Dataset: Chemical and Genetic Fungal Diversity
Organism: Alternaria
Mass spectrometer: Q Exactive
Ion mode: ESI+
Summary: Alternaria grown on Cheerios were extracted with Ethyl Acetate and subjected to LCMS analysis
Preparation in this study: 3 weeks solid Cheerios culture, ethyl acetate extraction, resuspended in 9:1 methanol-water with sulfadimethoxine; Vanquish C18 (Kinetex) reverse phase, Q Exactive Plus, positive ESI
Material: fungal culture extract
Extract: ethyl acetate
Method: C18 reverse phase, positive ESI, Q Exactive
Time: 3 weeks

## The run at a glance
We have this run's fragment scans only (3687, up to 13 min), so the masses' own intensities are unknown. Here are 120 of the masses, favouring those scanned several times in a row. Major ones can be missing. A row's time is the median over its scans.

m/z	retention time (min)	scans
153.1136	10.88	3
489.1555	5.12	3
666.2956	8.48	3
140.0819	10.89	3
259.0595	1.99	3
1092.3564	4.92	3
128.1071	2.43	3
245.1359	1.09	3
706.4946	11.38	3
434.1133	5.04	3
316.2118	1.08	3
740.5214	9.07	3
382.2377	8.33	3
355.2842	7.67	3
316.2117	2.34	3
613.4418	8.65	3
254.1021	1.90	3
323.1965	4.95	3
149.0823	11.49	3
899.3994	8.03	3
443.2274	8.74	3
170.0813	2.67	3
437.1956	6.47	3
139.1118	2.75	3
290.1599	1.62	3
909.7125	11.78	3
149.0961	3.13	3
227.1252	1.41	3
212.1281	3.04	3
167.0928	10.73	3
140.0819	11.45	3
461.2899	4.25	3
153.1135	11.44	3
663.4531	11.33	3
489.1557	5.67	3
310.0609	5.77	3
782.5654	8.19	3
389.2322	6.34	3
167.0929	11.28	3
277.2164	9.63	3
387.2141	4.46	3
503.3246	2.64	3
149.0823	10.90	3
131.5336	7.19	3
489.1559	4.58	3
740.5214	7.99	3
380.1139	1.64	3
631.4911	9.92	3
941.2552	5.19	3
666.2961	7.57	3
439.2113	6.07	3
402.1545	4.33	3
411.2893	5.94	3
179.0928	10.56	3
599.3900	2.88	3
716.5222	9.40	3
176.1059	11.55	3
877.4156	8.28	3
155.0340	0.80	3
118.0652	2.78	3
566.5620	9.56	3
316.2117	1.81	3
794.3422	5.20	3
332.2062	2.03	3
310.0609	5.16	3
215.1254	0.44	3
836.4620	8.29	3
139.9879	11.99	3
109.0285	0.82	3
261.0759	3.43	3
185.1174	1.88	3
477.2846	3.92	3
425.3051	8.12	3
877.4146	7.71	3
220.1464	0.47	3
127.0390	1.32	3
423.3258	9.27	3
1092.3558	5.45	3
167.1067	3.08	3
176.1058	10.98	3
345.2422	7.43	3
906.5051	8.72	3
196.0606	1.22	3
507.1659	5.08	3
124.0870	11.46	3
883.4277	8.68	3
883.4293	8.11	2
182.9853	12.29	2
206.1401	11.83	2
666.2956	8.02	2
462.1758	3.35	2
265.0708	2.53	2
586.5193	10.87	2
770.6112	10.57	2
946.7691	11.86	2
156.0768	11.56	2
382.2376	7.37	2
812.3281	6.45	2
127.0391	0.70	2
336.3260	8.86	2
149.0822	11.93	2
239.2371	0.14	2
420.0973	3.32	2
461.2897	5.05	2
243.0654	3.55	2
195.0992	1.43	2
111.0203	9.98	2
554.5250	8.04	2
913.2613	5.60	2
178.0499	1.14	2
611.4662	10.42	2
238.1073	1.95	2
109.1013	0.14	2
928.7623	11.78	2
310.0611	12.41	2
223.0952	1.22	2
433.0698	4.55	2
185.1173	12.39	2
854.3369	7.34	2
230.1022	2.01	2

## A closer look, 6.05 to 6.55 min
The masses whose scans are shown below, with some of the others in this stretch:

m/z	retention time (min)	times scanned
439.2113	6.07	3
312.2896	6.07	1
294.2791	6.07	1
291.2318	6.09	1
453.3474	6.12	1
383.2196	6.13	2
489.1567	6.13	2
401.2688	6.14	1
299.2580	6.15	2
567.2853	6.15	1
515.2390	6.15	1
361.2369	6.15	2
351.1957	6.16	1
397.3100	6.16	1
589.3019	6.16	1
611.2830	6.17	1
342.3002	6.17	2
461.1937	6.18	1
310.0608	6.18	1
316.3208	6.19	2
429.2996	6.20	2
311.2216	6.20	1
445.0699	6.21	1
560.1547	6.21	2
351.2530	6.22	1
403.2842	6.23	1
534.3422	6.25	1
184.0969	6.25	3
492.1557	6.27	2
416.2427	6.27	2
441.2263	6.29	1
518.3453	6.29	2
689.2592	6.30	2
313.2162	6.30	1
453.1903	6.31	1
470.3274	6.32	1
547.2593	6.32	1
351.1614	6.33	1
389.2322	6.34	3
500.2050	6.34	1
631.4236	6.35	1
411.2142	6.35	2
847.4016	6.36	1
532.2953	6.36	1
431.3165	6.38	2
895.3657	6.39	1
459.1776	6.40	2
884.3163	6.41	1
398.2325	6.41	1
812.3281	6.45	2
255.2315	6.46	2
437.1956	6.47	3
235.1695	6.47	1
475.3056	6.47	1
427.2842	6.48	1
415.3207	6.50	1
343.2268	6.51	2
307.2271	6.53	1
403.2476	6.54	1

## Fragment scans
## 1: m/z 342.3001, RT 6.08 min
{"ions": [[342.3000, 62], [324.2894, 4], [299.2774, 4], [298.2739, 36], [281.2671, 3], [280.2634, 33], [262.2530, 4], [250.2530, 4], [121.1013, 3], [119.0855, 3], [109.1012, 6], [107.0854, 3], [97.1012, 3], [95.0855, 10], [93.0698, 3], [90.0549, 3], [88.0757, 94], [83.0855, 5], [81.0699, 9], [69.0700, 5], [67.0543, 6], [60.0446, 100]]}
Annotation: Ion formula probably C20H40NO3+. Confidence 0.81.
Fragment ions: 342.3000 C20H40NO3+ precursor; 324.2894 C20H38NO2+ loss of H2O; 298.2739 C18H36NO2+ loss of C2H4O; 280.2634 C18H34NO+ loss of C2H6O2; 109.1012 C8H13+; 95.0855 C7H11+; 88.0757 C4H10NO+; 83.0855 C6H11+; 81.0699 C6H9+; 69.0700 C5H9+; 67.0543 C5H7+; 60.0446 C2H6NO+

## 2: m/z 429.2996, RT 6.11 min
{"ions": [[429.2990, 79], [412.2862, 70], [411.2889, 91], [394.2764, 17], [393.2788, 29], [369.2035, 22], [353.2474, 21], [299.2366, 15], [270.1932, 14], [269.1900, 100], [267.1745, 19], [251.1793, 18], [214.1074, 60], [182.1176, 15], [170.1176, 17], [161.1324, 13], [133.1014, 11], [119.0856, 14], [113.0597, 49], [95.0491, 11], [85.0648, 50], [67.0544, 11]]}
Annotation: C27H41O4+; most likely C27H40O4 as [M+H]+. No structure assigned. Confidence 0.80.
Fragment ions: 429.2990 C27H41O4+ precursor; 411.2889 C27H39O3+ loss of H2O; 393.2788 C27H37O2+ loss of 2 H2O; 353.2474 C24H33O2+ loss of C3H8O2; 299.2366 C21H31O+ loss of C6H10O3; 269.1900 C19H25O+ loss of C8H16O3; 267.1745 C19H23O+ loss of C8H18O3; 251.1793 C19H23+ loss of C8H18O4; 161.1324 C12H17+; 133.1014 C10H13+; 119.0856 C9H11+; 113.0597 C6H9O2+; 95.0491 C6H7O+; 85.0648 C5H9O+; 67.0544 C5H7+

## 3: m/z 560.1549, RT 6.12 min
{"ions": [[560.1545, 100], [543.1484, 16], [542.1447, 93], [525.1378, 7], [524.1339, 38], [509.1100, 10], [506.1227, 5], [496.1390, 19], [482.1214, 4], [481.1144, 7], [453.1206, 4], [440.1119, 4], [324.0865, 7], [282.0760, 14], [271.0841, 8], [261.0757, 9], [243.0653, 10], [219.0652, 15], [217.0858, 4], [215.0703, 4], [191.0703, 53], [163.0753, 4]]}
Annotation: [M+H]+ of C30H25NO10; a weak lead is COc1cc(O)c2c(c1)C1=CC3=Nc4cc(C)c(-c5cc(OC)cc(O)c5C(=O)O)cc4OC3(O)CC1(C)OC2=O or something close to it. Confidence 0.52. Likely class: Benzoxazines.
Fragment ions: 560.1545 C30H26NO10+ precursor; 542.1447 C30H24NO9+ loss of H2O; 524.1339 C30H22NO8+ loss of 2 H2O; 509.1100 C29H19NO8+•; 506.1227 C30H20NO7+ loss of 3 H2O; 496.1390 C29H22NO7+ loss of CH2O2 + H2O; 481.1144 C25H21O10+ loss of C5H5N; 324.0865 C18H14NO5+; 282.0760 C16H12NO4+; 261.0757 C14H13O5+; 243.0653 C14H11O4+; 219.0652 C12H11O4+; 217.0858 C13H13O3+; 191.0703 C11H11O3+; 163.0753 C10H11O2+
Ranked candidates for C30H25NO10 [M+H]+: 0.41 COc1cc(O)c2c(c1)C1=CC3=Nc4cc(C)c(-c5cc(OC)cc(O)c5C(=O)O)cc4OC3(O)CC1(C)OC2=O; 0.59 other

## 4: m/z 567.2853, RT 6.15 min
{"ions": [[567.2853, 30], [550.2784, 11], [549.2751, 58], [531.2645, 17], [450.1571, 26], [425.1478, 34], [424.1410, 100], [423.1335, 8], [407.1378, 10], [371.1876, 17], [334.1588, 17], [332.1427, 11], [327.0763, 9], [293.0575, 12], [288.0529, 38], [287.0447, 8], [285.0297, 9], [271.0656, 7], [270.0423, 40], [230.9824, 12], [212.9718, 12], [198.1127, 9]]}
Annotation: Losses from the precursor: H2O to 549.2751, 2 H2O to 531.2645. Candidate ion formulas, none certain: C27H43N4O7S+, score 0.18.

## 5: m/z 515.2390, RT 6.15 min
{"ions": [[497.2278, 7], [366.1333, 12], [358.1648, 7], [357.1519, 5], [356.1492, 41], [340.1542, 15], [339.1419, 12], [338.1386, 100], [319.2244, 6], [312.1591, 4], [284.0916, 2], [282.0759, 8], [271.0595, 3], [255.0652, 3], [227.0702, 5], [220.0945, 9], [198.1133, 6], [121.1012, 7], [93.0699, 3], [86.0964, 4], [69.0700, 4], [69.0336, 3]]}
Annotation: C27H35N2O8+; most likely C27H34N2O8 as [M+H]+. No structure assigned. Confidence 0.82.
Fragment ions: 497.2278 C27H33N2O7+ loss of H2O; 366.1333 C21H20NO5+ loss of C6H15NO3; 358.1648 C20H24NO5+ loss of C7H11NO3; 356.1492 C20H22NO5+ loss of C7H13NO3; 340.1542 C20H22NO4+ loss of C7H13NO4; 338.1386 C20H20NO4+ loss of C7H15NO4; 312.1591 C19H22NO3+; 282.0759 C16H12NO4+; 227.0702 C14H11O3+; 198.1133 C10H16NO3+; 121.1012 C9H13+; 69.0700 C5H9+

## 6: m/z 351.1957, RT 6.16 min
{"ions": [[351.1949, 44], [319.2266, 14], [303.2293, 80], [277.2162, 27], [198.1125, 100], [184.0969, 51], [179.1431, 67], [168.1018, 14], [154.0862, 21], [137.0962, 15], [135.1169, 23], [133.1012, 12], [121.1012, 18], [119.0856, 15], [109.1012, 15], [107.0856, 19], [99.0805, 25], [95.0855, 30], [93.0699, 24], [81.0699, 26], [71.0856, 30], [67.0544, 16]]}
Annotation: Ion formula probably C23H27O3+. A better scan would help confirm this. Confidence 0.84.
Fragment ions: 351.1949 C23H27O3+ precursor; 179.1431 C12H19O+ loss of C11H8O2; 137.0962 C9H13O+; 135.1169 C10H15+; 133.1012 C10H13+; 121.1012 C9H13+; 119.0856 C9H11+; 109.1012 C8H13+; 107.0856 C8H11+; 99.0805 C6H11O+; 95.0855 C7H11+; 93.0699 C7H9+; 81.0699 C6H9+; 71.0856 C5H11+; 67.0544 C5H7+

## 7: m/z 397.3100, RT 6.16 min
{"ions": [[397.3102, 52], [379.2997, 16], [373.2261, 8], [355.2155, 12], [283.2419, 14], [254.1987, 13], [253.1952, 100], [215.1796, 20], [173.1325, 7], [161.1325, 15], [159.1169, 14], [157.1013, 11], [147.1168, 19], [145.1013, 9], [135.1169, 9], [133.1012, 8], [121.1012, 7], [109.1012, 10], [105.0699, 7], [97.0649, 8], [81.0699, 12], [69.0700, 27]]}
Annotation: The ion is C27H41O2+. Confidence 1.00.
Fragment ions: 397.3102 C27H41O2+ precursor; 379.2997 C27H39O+ loss of H2O; 283.2419 C21H31+ loss of C6H10O2; 253.1952 C19H25+ loss of C8H16O2; 215.1796 C16H23+ loss of C11H18O2; 173.1325 C13H17+; 161.1325 C12H17+; 159.1169 C12H15+; 157.1013 C12H13+; 147.1168 C11H15+; 145.1013 C11H13+; 135.1169 C10H15+; 133.1012 C10H13+; 121.1012 C9H13+; 109.1012 C8H13+; 105.0699 C8H9+; 97.0649 C6H9O+; 81.0699 C6H9+; 69.0700 C5H9+

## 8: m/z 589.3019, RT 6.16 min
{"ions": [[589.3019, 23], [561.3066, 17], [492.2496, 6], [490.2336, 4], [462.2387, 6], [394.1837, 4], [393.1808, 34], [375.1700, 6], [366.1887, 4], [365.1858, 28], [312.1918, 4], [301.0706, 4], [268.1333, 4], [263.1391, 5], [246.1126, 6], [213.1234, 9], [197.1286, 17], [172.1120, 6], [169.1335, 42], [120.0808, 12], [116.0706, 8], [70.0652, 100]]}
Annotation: C33H41N4O6+; most likely C33H40N4O6 as [M+H]+. No structure assigned. Confidence 1.00. Likely class: Peptidomimetics.
Fragment ions: 589.3019 C33H41N4O6+ precursor; 561.3066 C32H41N4O5+ loss of CO; 492.2496 C28H34N3O5+ loss of C5H7NO; 490.2336 C28H32N3O5+ loss of C5H9NO; 462.2387 C27H32N3O4+ loss of C6H9NO2; 393.1808 C23H25N2O4+ loss of C10H16N2O2; 375.1700 C23H23N2O3+; 365.1858 C22H25N2O3+; 312.1918 C15H26N3O4+; 301.0706 C16H13O6+; 268.1333 C17H18NO2+; 263.1391 C14H19N2O3+; 246.1126 C14H16NO3+; 213.1234 C10H17N2O3+; 197.1286 C10H17N2O2+; 172.1120 C12H14N+; 169.1335 C9H17N2O+; 120.0808 C8H10N+; 116.0706 C5H10NO2+; 70.0652 C4H8N+
Ranked candidates for C33H40N4O6 [M+H]+: 0.21 CC(C)C1NC(=O)C2CCCN2C(=O)C(Cc2ccccc2)NC(=O)C(Cc2ccccc2)OC(=O)C2CCCN2C1=O (in silico); 0.79 other

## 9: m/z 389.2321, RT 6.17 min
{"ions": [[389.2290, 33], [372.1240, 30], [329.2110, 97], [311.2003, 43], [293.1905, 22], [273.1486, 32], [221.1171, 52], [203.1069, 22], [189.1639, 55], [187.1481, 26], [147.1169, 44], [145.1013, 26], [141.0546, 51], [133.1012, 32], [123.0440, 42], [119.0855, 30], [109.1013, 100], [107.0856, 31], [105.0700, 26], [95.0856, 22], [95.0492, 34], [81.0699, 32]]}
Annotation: C23H33O5+; most likely C23H32O5 as [M+H]+. No structure assigned. Confidence 0.88. Likely class: Prenol lipids.
Fragment ions: 389.2290 C23H33O5+ precursor; 329.2110 C21H29O3+ loss of C2H4O2; 311.2003 C21H27O2+ loss of C2H6O3; 293.1905 C21H25O+; 273.1486 C17H21O3+ loss of C6H12O2; 221.1171 C13H17O3+ loss of C10H16O2; 203.1069 C13H15O2+ loss of C10H18O3; 189.1639 C14H21+; 187.1481 C14H19+; 147.1169 C11H15+; 145.1013 C11H13+; 141.0546 C7H9O3+; 133.1012 C10H13+; 123.0440 C7H7O2+; 119.0855 C9H11+; 109.1013 C8H13+; 107.0856 C8H11+; 105.0700 C8H9+; 95.0856 C7H11+; 95.0492 C6H7O+; 81.0699 C6H9+
Ranked candidates for C23H32O5 [M+H]+: 0.11 Tricycloalternarene b, CC(=O)OCC(C)=CCCC(C)C1=CCC2(C)OC3=C(CC12)C(=O)C(O)CC3; 0.04 CC(=O)OC(C)(C)C=CCC(C)C1=CCC2(C)OC3=C(CC12)C(=O)C(O)CC3 (in silico); 0.04 CC(=O)OCC(C)=CCCC(C)C1=CCC2(C)OC3=C(CC12)C(=O)CCC3O (in silico); 0.81 other

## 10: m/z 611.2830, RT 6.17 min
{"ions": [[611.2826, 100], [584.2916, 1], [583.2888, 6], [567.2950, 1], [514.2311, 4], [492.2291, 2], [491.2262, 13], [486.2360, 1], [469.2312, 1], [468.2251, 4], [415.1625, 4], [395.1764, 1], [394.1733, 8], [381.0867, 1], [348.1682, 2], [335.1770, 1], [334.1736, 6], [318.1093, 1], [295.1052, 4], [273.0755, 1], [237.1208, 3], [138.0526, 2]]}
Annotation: Comes out with scan 8, and together they fit one molecule, C33H40N4O6, as [M+H]+ there and [M+Na]+ here. So this ion is probably C33H40N4NaO6+.
Fragment ions: 611.2826 C33H40N4NaO6+ precursor; 583.2888 C32H40N4NaO5+ loss of CO; 567.2950 C32H40N4NaO4+ loss of CO2; 514.2311 C28H33N3NaO5+ loss of C5H7NO; 491.2262 C25H32N4NaO5+ loss of C8H8O; 486.2360 C27H33N3NaO4+ loss of C6H7NO2; 468.2251 C27H31N3NaO3+ loss of C6H9NO3; 394.1733 C20H25N3NaO4+; 348.1682 C19H23N3NaO2+; 334.1736 C15H25N3NaO4+; 295.1052 C15H16N2NaO3+; 237.1208 C10H18N2NaO3+; 138.0526 C5H9NNaO2+
Ranked candidates for C33H40N4O6 [M+Na]+: 0.13 CC(C)C1NC(=O)C2CCCN2C(=O)C(Cc2ccccc2)NC(=O)C(Cc2ccccc2)OC(=O)C2CCCN2C1=O (in silico); 0.87 other

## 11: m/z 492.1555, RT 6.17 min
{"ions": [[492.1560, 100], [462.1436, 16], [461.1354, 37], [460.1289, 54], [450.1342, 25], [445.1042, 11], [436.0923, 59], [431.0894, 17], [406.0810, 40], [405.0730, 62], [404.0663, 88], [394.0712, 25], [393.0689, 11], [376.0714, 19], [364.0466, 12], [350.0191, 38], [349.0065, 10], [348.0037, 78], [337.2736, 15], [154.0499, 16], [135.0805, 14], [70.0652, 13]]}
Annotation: Losses from the precursor: CH4O to 460.1289, C4H8 to 436.0923. Fragments with one fitting formula: 154.0499 C7H8NO3+, 135.0805 C9H11O+, 70.0652 C4H8N+.

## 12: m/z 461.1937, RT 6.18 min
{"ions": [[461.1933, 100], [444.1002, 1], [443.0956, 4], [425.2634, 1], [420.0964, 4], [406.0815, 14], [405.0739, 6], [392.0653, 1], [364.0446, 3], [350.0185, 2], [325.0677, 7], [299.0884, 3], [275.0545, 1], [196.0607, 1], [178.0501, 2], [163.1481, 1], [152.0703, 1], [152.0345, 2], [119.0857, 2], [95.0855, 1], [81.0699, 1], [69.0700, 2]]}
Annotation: Ion formula probably C26H30NaO6+. A better scan would help confirm this.

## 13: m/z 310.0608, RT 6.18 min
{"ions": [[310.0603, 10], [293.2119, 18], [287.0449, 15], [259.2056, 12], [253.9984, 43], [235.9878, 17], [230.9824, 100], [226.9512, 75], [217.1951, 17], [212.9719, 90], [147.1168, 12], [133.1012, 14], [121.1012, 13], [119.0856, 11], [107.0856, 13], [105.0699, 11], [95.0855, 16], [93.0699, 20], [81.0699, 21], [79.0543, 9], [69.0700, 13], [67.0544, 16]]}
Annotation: Likely inorganic or metal-containing ion. A better scan would help confirm this. Confidence 0.78.

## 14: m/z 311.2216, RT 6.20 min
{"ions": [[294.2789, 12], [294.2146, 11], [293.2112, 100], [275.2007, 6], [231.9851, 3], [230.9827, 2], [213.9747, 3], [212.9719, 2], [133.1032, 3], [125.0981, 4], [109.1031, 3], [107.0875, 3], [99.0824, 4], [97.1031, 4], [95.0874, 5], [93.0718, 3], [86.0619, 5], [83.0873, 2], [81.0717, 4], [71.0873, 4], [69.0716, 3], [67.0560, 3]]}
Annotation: C18H31O4+; most likely C18H30O4 as [M+H]+. No structure assigned. Confidence 0.88.
Fragment ions: 293.2112 C18H29O3+ loss of H2O; 275.2007 C18H27O2+ loss of 2 H2O

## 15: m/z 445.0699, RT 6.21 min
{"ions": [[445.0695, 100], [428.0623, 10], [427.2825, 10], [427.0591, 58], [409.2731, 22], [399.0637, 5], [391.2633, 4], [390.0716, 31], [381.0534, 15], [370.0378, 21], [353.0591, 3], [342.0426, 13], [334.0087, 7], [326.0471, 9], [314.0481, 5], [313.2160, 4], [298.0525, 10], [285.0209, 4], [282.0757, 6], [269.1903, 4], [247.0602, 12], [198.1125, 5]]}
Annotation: Ion formula probably C20H17N2O8S+. Confidence 0.81.
Fragment ions: 445.0695 C20H17N2O8S+ precursor; 427.0591 C20H15N2O7S+ loss of H2O; 399.0637 C19H15N2O6S+ loss of CH2O2; 381.0534 C19H13N2O5S+ loss of CH2O2 + H2O; 370.0378 C18H12NO6S+ loss of C2H5NO2; 353.0591 C18H13N2O4S+ loss of C2H4O4; 342.0426 C17H12NO5S+ loss of C3H5NO3; 326.0471 C17H12NO4S+ loss of C3H5NO4; 314.0481 C16H12NO4S+ loss of C4H5NO4; 298.0525 C16H12NO3S+ loss of C4H5NO5; 285.0209 C15H9O4S+ loss of C5H8N2O4; 282.0757 C16H12NO4+ loss of C4H5NO4S; 247.0602 C13H11O5+ loss of C7H6N2O3S

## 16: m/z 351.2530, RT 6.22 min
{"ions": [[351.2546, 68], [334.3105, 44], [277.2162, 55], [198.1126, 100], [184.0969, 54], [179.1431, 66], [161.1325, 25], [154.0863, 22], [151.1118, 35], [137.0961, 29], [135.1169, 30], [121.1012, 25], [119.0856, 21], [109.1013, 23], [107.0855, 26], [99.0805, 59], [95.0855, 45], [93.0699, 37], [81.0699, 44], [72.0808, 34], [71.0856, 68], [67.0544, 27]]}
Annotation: The ion is C21H35O4+. Confidence 1.00.
Fragment ions: 351.2546 C21H35O4+ precursor; 277.2162 C18H29O2+ loss of C3H6O2; 179.1431 C12H19O+ loss of C9H16O3; 161.1325 C12H17+ loss of C9H18O4; 151.1118 C10H15O+; 137.0961 C9H13O+; 135.1169 C10H15+; 121.1012 C9H13+; 119.0856 C9H11+; 109.1013 C8H13+; 107.0855 C8H11+; 99.0805 C6H11O+; 95.0855 C7H11+; 93.0699 C7H9+; 81.0699 C6H9+; 71.0856 C5H11+; 67.0544 C5H7+

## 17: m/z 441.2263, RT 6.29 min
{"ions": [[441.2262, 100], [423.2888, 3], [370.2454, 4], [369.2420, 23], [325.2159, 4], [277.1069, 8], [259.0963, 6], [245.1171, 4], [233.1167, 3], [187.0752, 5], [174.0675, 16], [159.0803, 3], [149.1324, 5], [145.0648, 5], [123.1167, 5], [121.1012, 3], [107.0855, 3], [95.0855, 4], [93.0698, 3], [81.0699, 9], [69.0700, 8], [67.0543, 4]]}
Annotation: C26H33O6+; most likely C26H32O6 as [M+H]+. No structure assigned. Confidence 0.75.
Fragment ions: 441.2262 C26H33O6+ precursor; 369.2420 C24H33O3+ loss of C2O3; 325.2159 C22H29O2+ loss of C4H4O4; 277.1069 C15H17O5+ loss of C11H16O; 259.0963 C15H15O4+ loss of C11H18O2; 245.1171 C15H17O3+ loss of C11H16O3; 233.1167 C14H17O3+; 187.0752 C12H11O2+; 174.0675 C11H10O2+•; 159.0803 C11H11O+; 149.1324 C11H17+; 145.0648 C10H9O+; 123.1167 C9H15+; 121.1012 C9H13+; 107.0855 C8H11+; 95.0855 C7H11+; 93.0698 C7H9+; 81.0699 C6H9+; 69.0700 C5H9+; 67.0543 C5H7+

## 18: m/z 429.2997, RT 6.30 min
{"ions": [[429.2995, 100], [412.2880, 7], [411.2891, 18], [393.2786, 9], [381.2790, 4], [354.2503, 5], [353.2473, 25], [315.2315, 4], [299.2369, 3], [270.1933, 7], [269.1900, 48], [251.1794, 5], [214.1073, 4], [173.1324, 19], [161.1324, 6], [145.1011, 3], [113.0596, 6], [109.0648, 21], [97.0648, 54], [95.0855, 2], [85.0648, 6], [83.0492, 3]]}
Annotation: The ion is C27H41O4+. Confidence 1.00. Likely class: Steroids and steroid derivatives.
Fragment ions: 429.2995 C27H41O4+ precursor; 411.2891 C27H39O3+ loss of H2O; 393.2786 C27H37O2+ loss of 2 H2O; 381.2790 C26H37O2+ loss of CH4O2; 353.2473 C24H33O2+ loss of C3H8O2; 315.2315 C21H31O2+ loss of C6H10O2; 299.2369 C21H31O+ loss of C6H10O3; 269.1900 C19H25O+ loss of C8H16O3; 251.1794 C19H23+ loss of C8H18O4; 173.1324 C13H17+; 161.1324 C12H17+; 145.1011 C11H13+; 113.0596 C6H9O2+; 109.0648 C7H9O+; 97.0648 C6H9O+; 95.0855 C7H11+; 85.0648 C5H9O+; 83.0492 C5H7O+

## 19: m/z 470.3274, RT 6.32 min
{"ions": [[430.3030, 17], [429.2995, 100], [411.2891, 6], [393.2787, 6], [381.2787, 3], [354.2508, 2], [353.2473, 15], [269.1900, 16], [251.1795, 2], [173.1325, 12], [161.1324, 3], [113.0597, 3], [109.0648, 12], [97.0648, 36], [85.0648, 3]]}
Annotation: Ion formula probably C29H44NO4+. This ion alone may not settle the call. Confidence 0.70.
Fragment ions: 429.2995 C27H41O4+ loss of C2H3N; 411.2891 C27H39O3+ loss of C2H5NO; 393.2787 C27H37O2+ loss of C2H7NO2; 353.2473 C24H33O2+ loss of C5H11NO2; 269.1900 C19H25O+; 173.1325 C13H17+; 109.0648 C7H9O+; 97.0648 C6H9O+

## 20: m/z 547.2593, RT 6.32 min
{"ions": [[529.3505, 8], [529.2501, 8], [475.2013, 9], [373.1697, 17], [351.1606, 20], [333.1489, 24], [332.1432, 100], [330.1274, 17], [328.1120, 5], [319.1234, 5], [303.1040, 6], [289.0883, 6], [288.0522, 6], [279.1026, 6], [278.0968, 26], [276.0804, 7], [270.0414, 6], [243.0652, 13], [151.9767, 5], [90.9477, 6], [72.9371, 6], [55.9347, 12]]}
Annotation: Candidate ion formulas, none certain: C35H35N2O4+, score 0.67. The first would be C35H34N2O4 as [M+H]+. Under C35H35N2O4+: assigned product ions: 529.2501 C35H33N2O3+, 475.2013 C31H27N2O3+, 373.1697 C27H21N2+, 332.1432 C25H18N+, 330.1274 C25H16N+, 328.1120 C25H14N+, 319.1234 C23H15N2+, 278.0968 C21H12N+, 243.0652 C14H11O4+.

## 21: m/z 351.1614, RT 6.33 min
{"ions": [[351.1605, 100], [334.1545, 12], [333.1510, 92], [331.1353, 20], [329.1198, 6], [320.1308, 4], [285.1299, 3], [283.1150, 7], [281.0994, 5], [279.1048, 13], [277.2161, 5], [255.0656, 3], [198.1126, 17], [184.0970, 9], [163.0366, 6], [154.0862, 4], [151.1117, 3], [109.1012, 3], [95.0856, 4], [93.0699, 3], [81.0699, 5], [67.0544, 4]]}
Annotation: Losses from the precursor: H2O to 333.1510. Fragments with one fitting formula: 81.0699 C6H9+.

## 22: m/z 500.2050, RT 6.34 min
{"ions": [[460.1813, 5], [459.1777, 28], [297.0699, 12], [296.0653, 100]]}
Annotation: Ion formula probably C28H31NNaO6+. This ion alone may not settle the call. Confidence 0.79.
Fragment ions: 459.1777 C26H28NaO6+ loss of C2H3N; 296.0653 C15H13NaO5+•

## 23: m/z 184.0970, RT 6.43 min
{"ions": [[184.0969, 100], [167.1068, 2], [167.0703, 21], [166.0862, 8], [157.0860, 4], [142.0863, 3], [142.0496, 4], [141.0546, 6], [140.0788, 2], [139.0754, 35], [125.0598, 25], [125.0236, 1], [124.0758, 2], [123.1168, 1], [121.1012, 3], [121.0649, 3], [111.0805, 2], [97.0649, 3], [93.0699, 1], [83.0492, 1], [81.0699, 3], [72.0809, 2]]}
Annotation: C9H14NO3+; most likely C9H13NO3 as [M+H]+. No structure assigned. Confidence 0.92.
Fragment ions: 184.0969 C9H14NO3+ precursor; 167.0703 C9H11O3+ loss of NH3; 166.0862 C9H12NO2+ loss of H2O; 157.0860 C8H13O3+ loss of HCN; 142.0863 C7H12NO2+ loss of C2H2O; 142.0496 C6H8NO3+ loss of C3H6; 141.0546 C7H9O3+ loss of C2H5N; 139.0754 C8H11O2+ loss of CH3NO; 125.0598 C7H9O2+ loss of C2H5NO; 124.0758 C7H10NO+ loss of C2H4O2; 121.0649 C8H9O+ loss of CH5NO2; 111.0805 C7H11O+ loss of C2H3NO2; 97.0649 C6H9O+ loss of C3H5NO2; 81.0699 C6H9+ loss of C3H5NO3; 72.0809 C4H10N+ loss of C5H4O3
Ranked candidates for C9H13NO3 [M+H]+: 0.15 3-Aipta, CC(=O)C1=C(O)C(C(C)C)NC1=O; 0.85 other

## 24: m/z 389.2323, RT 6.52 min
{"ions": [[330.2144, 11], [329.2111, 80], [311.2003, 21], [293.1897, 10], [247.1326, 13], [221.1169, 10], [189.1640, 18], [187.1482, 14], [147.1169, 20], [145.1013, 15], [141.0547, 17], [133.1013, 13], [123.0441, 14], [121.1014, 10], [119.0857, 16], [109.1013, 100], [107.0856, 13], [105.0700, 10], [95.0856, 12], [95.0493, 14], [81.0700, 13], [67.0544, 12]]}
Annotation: C23H33O5+; most likely C23H32O5 as [M+H]+. No structure assigned. Confidence 0.89. Likely class: Prenol lipids.
Fragment ions: 329.2111 C21H29O3+ loss of C2H4O2; 311.2003 C21H27O2+ loss of C2H6O3; 293.1897 C21H25O+; 247.1326 C15H19O3+ loss of C8H14O2; 221.1169 C13H17O3+ loss of C10H16O2; 189.1640 C14H21+; 187.1482 C14H19+; 147.1169 C11H15+; 145.1013 C11H13+; 141.0547 C7H9O3+; 133.1013 C10H13+; 123.0441 C7H7O2+; 121.1014 C9H13+; 119.0857 C9H11+; 109.1013 C8H13+; 107.0856 C8H11+; 105.0700 C8H9+; 95.0856 C7H11+; 95.0493 C6H7O+; 81.0700 C6H9+; 67.0544 C5H7+
Ranked candidates for C23H32O5 [M+H]+: 0.11 Tricycloalternarene b, CC(=O)OCC(C)=CCCC(C)C1=CCC2(C)OC3=C(CC12)C(=O)C(O)CC3; 0.04 CC(=O)OC(C)(C)C=CCC(C)C1=CCC2(C)OC3=C(CC12)C(=O)C(O)CC3 (in silico); 0.04 CC(=O)OCC(C)=CCCC(C)C1=CCC2(C)OC3=C(CC12)C(=O)CCC3O (in silico); 0.81 other

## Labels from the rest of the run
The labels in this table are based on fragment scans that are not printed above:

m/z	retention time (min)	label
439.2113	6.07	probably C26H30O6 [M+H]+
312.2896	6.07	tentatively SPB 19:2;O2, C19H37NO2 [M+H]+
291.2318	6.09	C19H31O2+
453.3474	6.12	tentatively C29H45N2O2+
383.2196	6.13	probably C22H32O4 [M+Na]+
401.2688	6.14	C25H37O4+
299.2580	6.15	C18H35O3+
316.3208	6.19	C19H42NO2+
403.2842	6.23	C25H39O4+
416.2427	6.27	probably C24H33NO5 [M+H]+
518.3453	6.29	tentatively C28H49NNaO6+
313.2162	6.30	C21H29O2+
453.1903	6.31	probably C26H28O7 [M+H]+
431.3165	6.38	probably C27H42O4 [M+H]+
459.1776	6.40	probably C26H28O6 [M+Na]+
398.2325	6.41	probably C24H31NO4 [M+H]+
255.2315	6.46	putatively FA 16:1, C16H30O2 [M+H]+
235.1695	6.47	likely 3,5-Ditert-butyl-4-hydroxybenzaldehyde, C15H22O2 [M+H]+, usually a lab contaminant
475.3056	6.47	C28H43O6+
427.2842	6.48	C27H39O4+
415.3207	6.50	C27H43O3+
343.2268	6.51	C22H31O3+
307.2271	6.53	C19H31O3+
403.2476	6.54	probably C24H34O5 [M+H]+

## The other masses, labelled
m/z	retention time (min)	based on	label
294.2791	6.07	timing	probably [M+H-H2O]+ of the molecule that gives 312.2896 (tentatively SPB 19:2;O2)
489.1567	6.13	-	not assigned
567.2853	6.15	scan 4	not assigned
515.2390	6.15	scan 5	probably C27H34N2O8 [M+H]+
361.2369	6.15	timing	probably [M+H]+ of the molecule that gives 383.2196 (C22H32O4)
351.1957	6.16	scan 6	tentatively C23H27O3+
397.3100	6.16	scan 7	C27H41O2+
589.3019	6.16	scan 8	probably C33H40N4O6 [M+H]+
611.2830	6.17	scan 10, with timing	probably [M+Na]+ of the molecule that gives 589.3019 (C33H40N4O6)
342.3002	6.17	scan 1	tentatively C20H40NO3+
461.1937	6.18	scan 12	tentatively C26H30NaO6+
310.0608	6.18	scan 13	probably an inorganic or metal-containing ion
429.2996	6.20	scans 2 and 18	probably C27H40O4 [M+H]+
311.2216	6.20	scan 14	probably C18H30O4 [M+H]+
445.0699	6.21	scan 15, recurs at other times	tentatively C20H17N2O8S+ (perhaps background, or a peak's tail)
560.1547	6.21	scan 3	tentatively COc1cc(O)c2c(c1)C1=CC3=Nc4cc(C)c(-c5cc(OC)cc(O)c5C(=O)O)cc4OC3(O)CC1(C)OC2=O or an isomer, C30H25NO10 [M+H]+
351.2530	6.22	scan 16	C21H35O4+
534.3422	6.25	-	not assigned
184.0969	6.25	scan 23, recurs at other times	probably C9H13NO3 [M+H]+ (perhaps background, or a peak's tail)
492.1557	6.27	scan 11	not assigned
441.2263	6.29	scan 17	probably C26H32O6 [M+H]+
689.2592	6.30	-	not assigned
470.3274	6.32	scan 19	tentatively C29H44NO4+
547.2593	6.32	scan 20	not assigned
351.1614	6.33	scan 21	not assigned
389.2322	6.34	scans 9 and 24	probably C23H32O5 [M+H]+
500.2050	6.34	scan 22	tentatively C28H31NNaO6+
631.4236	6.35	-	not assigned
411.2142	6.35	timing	probably [M+Na]+ of the molecule that gives 389.2322 (C23H32O5)
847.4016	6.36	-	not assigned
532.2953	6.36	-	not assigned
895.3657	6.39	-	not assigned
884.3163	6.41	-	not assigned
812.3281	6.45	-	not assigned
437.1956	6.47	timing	probably [M+H]+ of the molecule that gives 459.1776 (C26H28O6)

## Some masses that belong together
- At 6.07 min, 2 masses probably come from one molecule, tentatively SPB 19:2;O2 (C19H37NO2): 312.2896 [M+H]+ and 294.2791 [M+H-H2O]+.
- At 6.13 min, 2 masses probably come from one molecule, C22H32O4: 383.2196 [M+Na]+ and 361.2369 [M+H]+.
- At 6.16 min, 2 masses probably come from one molecule, C33H40N4O6: 589.3019 [M+H]+ and 611.2830 [M+Na]+.
- At 6.34 min, 2 masses probably come from one molecule, C23H32O5: 389.2322 [M+H]+ and 411.2142 [M+Na]+.
- At 6.40 min, 2 masses probably come from one molecule, C26H28O6: 459.1776 [M+Na]+ and 437.1956 [M+H]+.